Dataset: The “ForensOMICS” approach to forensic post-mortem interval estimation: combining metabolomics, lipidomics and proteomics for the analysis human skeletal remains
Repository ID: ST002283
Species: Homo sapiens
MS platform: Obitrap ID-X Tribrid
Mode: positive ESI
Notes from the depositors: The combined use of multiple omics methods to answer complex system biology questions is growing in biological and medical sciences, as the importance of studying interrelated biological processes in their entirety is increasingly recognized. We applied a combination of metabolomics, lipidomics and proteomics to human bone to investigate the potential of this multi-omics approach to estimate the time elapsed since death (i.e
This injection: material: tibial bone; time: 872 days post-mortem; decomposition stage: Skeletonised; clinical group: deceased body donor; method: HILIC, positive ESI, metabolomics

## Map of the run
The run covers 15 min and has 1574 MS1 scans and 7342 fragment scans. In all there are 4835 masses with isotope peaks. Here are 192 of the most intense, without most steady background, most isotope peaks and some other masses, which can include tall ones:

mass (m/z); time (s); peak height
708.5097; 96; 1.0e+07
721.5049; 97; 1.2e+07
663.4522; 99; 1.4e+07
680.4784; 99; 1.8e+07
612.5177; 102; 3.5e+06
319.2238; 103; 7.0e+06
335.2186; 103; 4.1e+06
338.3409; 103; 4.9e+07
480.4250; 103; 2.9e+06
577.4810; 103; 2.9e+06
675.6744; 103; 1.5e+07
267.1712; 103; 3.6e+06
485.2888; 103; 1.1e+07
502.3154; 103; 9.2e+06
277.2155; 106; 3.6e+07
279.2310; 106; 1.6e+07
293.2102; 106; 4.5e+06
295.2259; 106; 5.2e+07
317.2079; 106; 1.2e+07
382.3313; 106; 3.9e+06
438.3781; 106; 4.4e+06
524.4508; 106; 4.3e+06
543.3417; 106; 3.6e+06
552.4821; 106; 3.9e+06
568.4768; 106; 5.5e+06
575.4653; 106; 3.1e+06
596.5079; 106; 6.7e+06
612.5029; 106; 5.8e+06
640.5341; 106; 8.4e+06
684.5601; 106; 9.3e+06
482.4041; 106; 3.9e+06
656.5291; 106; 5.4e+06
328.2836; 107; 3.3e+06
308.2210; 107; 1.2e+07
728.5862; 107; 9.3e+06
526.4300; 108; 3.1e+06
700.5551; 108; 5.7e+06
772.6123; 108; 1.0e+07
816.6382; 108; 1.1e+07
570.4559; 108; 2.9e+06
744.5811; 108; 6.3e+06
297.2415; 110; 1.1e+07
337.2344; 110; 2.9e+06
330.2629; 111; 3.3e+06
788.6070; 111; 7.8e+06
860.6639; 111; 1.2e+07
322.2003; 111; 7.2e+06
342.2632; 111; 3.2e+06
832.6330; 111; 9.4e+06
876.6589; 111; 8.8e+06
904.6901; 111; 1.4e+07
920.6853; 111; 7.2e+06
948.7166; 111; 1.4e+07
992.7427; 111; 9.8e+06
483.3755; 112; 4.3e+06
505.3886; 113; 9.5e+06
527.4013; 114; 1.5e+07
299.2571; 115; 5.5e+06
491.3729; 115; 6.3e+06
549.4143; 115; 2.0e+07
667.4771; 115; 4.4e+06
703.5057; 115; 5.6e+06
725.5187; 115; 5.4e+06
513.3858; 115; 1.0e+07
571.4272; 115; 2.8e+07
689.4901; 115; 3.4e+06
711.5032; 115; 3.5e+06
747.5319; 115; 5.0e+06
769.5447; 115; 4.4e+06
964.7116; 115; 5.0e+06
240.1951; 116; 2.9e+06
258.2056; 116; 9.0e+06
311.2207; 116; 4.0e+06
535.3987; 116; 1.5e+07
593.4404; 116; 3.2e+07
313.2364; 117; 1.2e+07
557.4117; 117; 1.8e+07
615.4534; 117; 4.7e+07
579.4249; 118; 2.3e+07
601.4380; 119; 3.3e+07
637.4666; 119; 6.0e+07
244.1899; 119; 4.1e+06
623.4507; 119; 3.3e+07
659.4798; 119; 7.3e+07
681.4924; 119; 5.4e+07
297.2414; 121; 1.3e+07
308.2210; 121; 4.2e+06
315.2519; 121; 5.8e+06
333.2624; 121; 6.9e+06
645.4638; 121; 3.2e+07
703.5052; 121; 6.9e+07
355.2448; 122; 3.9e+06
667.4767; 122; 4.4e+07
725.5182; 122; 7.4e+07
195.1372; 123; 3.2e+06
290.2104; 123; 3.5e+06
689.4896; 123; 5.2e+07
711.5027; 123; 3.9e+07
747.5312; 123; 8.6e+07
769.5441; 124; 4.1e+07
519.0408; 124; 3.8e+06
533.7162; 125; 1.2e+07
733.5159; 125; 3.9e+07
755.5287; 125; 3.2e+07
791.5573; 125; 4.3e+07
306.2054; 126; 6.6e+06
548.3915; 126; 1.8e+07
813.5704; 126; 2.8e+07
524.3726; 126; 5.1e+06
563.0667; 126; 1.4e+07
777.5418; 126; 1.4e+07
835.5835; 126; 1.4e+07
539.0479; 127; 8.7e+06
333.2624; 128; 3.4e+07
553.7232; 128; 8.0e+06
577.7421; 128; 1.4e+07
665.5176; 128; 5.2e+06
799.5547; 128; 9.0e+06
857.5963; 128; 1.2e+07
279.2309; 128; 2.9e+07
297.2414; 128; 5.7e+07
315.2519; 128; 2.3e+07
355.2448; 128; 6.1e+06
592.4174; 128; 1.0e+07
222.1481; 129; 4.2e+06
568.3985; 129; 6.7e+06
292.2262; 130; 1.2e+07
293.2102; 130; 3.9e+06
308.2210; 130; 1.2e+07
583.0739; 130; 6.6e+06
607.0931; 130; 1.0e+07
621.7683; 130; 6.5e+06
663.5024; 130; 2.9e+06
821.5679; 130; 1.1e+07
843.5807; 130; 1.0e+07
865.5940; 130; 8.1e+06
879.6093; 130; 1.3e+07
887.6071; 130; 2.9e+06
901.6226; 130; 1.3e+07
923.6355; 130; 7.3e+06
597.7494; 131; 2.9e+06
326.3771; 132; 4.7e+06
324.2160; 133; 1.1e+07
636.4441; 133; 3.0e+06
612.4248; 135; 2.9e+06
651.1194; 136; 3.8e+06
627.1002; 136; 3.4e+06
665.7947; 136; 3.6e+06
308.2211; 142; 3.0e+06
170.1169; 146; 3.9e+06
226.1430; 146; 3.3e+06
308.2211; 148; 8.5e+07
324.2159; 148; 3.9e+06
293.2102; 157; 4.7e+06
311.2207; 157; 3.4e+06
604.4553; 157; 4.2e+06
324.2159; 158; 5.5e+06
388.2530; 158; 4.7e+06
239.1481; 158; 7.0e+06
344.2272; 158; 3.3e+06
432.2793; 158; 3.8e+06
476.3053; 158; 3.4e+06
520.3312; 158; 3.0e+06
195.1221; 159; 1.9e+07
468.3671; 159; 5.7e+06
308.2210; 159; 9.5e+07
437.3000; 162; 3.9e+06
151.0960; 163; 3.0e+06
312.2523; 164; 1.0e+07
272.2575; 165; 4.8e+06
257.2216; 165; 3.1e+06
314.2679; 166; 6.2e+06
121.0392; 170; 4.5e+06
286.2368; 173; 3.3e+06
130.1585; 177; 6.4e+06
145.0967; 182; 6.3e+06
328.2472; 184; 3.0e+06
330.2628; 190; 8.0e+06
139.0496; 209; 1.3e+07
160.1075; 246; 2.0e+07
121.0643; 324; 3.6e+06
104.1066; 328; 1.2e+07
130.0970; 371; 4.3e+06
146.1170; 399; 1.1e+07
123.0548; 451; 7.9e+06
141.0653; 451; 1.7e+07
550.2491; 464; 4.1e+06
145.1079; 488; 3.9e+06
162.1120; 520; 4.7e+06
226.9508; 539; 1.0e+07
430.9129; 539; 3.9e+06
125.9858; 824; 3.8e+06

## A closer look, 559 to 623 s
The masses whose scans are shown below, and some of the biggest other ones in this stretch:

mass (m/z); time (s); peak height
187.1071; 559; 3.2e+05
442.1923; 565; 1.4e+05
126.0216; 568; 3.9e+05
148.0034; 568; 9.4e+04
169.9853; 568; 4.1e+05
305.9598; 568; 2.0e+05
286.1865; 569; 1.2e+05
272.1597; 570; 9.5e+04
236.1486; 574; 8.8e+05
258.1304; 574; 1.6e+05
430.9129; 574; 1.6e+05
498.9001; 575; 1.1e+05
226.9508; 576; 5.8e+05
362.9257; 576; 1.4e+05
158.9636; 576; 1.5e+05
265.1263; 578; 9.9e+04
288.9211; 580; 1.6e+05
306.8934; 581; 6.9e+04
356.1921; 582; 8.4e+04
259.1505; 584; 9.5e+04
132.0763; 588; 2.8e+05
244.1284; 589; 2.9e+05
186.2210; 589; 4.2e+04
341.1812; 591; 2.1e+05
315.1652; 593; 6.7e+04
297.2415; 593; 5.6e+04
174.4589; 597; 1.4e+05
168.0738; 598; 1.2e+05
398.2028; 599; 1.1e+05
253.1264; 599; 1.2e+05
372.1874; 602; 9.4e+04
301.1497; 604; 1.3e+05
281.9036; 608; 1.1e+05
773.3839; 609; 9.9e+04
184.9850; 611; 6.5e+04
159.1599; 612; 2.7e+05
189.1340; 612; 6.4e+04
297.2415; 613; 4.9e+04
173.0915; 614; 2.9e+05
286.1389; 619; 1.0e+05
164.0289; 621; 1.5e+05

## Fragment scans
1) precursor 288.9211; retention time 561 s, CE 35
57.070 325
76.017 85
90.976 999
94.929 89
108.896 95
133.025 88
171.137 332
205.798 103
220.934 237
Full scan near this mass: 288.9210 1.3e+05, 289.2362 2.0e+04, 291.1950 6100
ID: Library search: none. No formula scored well.

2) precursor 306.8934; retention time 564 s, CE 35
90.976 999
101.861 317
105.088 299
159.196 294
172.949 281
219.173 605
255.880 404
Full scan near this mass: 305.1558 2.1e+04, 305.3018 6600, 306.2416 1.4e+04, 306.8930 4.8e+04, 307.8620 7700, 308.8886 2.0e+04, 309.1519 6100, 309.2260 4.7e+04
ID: Likely inorganic or metal-containing ion. This scan alone may not settle the call.

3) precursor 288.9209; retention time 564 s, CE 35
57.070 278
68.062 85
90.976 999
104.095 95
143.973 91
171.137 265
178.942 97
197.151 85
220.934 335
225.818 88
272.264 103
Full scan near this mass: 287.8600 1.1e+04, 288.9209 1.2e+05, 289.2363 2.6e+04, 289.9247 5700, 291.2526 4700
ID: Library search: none. No formula scored well.

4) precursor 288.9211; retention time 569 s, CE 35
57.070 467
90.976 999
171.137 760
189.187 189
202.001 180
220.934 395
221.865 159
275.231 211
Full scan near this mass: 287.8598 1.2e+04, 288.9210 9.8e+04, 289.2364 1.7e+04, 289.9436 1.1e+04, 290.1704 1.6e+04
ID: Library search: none. No formula scored well.

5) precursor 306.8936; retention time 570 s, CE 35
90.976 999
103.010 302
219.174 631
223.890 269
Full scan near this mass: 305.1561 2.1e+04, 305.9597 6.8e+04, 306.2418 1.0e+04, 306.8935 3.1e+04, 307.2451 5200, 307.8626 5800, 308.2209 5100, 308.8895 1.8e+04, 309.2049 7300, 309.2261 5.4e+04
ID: Likely inorganic or metal-containing ion. This scan alone may not settle the call.

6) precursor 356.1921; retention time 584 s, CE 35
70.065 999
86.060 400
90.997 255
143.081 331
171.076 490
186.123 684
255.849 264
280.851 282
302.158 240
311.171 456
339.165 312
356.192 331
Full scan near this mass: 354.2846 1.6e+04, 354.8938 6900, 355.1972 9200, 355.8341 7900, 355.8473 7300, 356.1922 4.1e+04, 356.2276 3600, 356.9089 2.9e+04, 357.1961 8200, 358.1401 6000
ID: C15H26N5O5+; most likely C15H25N5O5 as [M+H]+. No structure assigned. Class: Carboxylic acids and derivatives.
Peaks: 70.065: C4H8N+; 86.060: C4H8NO+; 143.081: C6H11N2O2+; 171.076: C7H11N2O3+ (C8H15N3O2 lost); 186.123: C8H16N3O2+ (C7H10N2O3 lost); 302.158: C12H22N4O5+•; 339.165: C15H23N4O5+ (NH3 lost); 356.192: C15H26N5O5+ (precursor)

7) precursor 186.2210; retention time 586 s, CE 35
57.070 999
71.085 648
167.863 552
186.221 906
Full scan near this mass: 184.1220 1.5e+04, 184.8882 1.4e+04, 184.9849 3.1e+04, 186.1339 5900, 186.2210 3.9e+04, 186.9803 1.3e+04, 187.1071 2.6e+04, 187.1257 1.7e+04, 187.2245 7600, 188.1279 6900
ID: The ion is C12H28N+. Class: Organonitrogen compounds.
Peaks: 57.070: C4H9+ (C8H19N lost); 71.085: C5H11+ (C7H17N lost); 186.221: C12H28N+ (precursor)

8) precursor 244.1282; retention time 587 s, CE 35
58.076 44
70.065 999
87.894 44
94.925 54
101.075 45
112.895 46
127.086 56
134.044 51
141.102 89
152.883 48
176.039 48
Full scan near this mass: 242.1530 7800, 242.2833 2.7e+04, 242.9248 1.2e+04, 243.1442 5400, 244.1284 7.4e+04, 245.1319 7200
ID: C10H18N3O4+; most likely C10H17N3O4 as [M+H]+. No structure assigned.
Peaks: 70.065: C4H8N+ (C6H10N2O4 lost); 127.086: C6H11N2O+ (C4H7NO3 lost); 134.044: C4H8NO4+ (C6H10N2 lost); 141.102: C7H13N2O+ (C3H5NO3 lost)
Candidates for C10H17N3O4 [M+H]+, with the chance of each: Gly-Pro-Ala, CC(NC(=O)C1CCCN1C(=O)CN)C(=O)O 0.21; Pro-Ala-Gly, CC(NC(=O)C1CCCN1)C(=O)NCC(=O)O 0.05; none of these 0.74

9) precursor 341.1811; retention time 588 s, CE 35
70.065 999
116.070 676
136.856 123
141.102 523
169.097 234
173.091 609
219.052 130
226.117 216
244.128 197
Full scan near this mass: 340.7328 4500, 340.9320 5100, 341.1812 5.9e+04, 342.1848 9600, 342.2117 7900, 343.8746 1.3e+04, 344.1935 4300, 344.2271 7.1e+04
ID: C15H25N4O5+; most likely C15H24N4O5 as [M+H]+. No structure assigned. Class: Polypeptides.
Peaks: 70.065: C4H8N+; 116.070: C5H10NO2+; 141.102: C7H13N2O+; 169.097: C8H13N2O2+ (C7H12N2O3 lost); 173.091: C7H13N2O3+ (C8H12N2O2 lost); 226.117: C10H16N3O3+ (C5H9NO2 lost); 244.128: C10H18N3O4+ (C5H7NO lost)
Candidates for C15H24N4O5 [M+H]+, with the chance of each: CC(NC(=O)C1CCCN1)C(=O)NCC(=O)N1CCCC1C(=O)O (in silico) 0.23; none of these 0.77

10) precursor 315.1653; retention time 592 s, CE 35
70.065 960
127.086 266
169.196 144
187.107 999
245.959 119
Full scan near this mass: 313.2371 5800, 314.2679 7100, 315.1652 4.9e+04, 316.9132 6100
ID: C13H23N4O5+; most likely C13H22N4O5 as [M+H]+. No structure assigned. Class: Polypeptides.
Peaks: 70.065: C4H8N+; 127.086: C6H11N2O+ (C7H12N2O4 lost); 187.107: C8H15N2O3+ (C5H8N2O2 lost)
Candidates for C13H22N4O5 [M+H]+, with the chance of each: CC(N)C(=O)NCC(=O)N1CCCC1C(=O)NC(C)C(=O)O (in silico) 0.21; none of these 0.79

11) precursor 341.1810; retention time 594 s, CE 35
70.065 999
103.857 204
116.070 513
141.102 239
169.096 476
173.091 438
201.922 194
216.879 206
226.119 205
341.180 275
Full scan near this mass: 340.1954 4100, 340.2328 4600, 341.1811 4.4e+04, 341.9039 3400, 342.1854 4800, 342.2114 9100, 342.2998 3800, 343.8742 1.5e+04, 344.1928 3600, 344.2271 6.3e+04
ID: C15H25N4O5+; most likely C15H24N4O5 as [M+H]+. No structure assigned. Class: Polypeptides.
Peaks: 70.065: C4H8N+; 116.070: C5H10NO2+; 141.102: C7H13N2O+; 169.096: C8H13N2O2+ (C7H12N2O3 lost); 173.091: C7H13N2O3+ (C8H12N2O2 lost); 226.119: C12H18O4+•; 341.180: C15H25N4O5+ (precursor)
Candidates for C15H24N4O5 [M+H]+, with the chance of each: CC(NC(=O)C1CCCN1)C(=O)NCC(=O)N1CCCC1C(=O)O (in silico) 0.23; none of these 0.77

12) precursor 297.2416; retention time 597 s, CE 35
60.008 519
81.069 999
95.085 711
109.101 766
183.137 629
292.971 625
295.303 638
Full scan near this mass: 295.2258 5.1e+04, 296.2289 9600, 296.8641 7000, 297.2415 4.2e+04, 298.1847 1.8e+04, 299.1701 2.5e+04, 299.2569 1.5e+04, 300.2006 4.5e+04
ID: The ion is C18H33O3+.
Peaks: 81.069: C6H9+; 95.085: C7H11+; 109.101: C8H13+ (C10H20O3 lost); 183.137: C11H19O2+ (C7H14O lost)

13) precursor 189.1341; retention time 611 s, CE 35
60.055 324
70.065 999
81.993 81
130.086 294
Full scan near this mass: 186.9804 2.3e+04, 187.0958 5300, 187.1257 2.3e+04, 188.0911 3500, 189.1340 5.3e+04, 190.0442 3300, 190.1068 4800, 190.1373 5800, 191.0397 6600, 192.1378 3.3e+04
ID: C7H17N4O2+; most likely C7H16N4O2 as [M+H]+. No structure assigned. Class: Carboxylic acids and derivatives.
Peaks: 70.065: C4H8N+ (C3H9N3O2 lost); 81.993: C3NO2+; 130.086: C6H12NO2+ (CH5N3 lost)
Candidates for C7H16N4O2 [M+H]+, with the chance of each: Arginine methyl ester, COC(=O)C(N)CCCN=C(N)N 0.23; none of these 0.77

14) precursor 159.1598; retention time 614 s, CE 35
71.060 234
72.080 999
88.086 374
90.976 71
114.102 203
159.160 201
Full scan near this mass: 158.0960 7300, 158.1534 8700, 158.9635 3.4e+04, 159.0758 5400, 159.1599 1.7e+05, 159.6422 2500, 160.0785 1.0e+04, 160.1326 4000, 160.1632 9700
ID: C7H19N4+; most likely C7H18N4 as [M+H]+. No structure assigned. Class: Organonitrogen compounds.
Peaks: 71.060: C3H7N2+ (C4H12N2 lost); 72.080: C4H10N+ (C3H9N3 lost); 88.086: C3H10N3+ (C4H9N lost); 114.102: C5H12N3+ (C2H7N lost); 159.160: C7H19N4+ (precursor)
Candidates for C7H18N4 [M+H]+, with the chance of each: CN(C)C(=N)NCCCCN (in silico) 0.20; CCNC(=N)NCCCCN 0.07; none of these 0.73

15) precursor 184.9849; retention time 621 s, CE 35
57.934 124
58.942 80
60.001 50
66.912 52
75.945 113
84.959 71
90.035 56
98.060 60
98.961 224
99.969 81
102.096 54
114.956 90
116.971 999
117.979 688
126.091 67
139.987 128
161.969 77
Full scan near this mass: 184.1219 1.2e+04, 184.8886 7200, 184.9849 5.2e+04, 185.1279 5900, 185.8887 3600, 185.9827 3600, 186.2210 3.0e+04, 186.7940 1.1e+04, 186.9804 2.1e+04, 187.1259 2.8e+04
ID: Likely inorganic or metal-containing ion.

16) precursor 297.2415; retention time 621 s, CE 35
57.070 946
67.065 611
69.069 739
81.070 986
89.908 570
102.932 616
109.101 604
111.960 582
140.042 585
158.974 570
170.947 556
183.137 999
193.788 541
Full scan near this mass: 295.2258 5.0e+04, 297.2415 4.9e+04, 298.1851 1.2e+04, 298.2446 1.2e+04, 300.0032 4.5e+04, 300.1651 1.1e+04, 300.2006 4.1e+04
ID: The ion is C18H33O3+. Some main peaks are unassigned, so the spectrum may be mixed.

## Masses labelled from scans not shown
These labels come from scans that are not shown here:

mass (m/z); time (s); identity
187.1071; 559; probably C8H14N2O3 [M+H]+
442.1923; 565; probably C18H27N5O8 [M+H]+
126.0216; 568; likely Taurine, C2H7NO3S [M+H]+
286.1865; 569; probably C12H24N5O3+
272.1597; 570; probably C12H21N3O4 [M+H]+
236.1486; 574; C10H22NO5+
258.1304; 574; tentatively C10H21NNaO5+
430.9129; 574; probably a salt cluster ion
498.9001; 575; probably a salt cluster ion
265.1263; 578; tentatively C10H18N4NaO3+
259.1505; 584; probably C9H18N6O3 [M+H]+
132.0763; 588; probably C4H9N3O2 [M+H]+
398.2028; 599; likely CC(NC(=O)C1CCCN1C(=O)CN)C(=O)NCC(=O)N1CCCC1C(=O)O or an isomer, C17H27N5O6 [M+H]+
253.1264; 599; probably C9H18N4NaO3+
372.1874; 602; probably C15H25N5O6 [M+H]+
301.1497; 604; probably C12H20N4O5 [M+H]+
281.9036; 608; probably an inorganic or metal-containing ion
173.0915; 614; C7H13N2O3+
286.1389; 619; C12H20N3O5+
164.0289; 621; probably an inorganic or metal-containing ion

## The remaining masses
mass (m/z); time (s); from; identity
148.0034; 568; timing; probably [M+Na]+ of the molecule that gives 126.0216 (likely Taurine)
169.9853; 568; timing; probably [M+2Na-H]+ of the molecule that gives 126.0216 (likely Taurine)
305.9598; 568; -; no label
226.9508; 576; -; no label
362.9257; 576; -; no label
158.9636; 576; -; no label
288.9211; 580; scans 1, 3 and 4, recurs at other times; no label (perhaps background, or a peak's tail)
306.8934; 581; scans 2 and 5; probably an inorganic or metal-containing ion
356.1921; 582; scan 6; probably C15H25N5O5 [M+H]+
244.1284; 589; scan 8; probably C10H17N3O4 [M+H]+
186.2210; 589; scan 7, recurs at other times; C12H28N+ (perhaps background, or a peak's tail)
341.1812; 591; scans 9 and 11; probably C15H24N4O5 [M+H]+
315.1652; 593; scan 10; probably C13H22N4O5 [M+H]+
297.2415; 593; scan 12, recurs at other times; C18H33O3+ (perhaps background, or a peak's tail)
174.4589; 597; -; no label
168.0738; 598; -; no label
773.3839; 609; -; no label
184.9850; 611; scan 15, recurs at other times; probably an inorganic or metal-containing ion (perhaps background, or a peak's tail)
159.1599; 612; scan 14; probably C7H18N4 [M+H]+
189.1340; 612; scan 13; probably C7H16N4O2 [M+H]+
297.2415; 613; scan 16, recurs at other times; probably C18H33O3+ (the spectrum may be mixed) (perhaps background, or a peak's tail)

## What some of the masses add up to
- At 568 s, 3 masses probably come from one molecule, likely Taurine (C2H7NO3S): 126.0216 [M+H]+, 148.0034 [M+Na]+ and 169.9853 [M+2Na-H]+.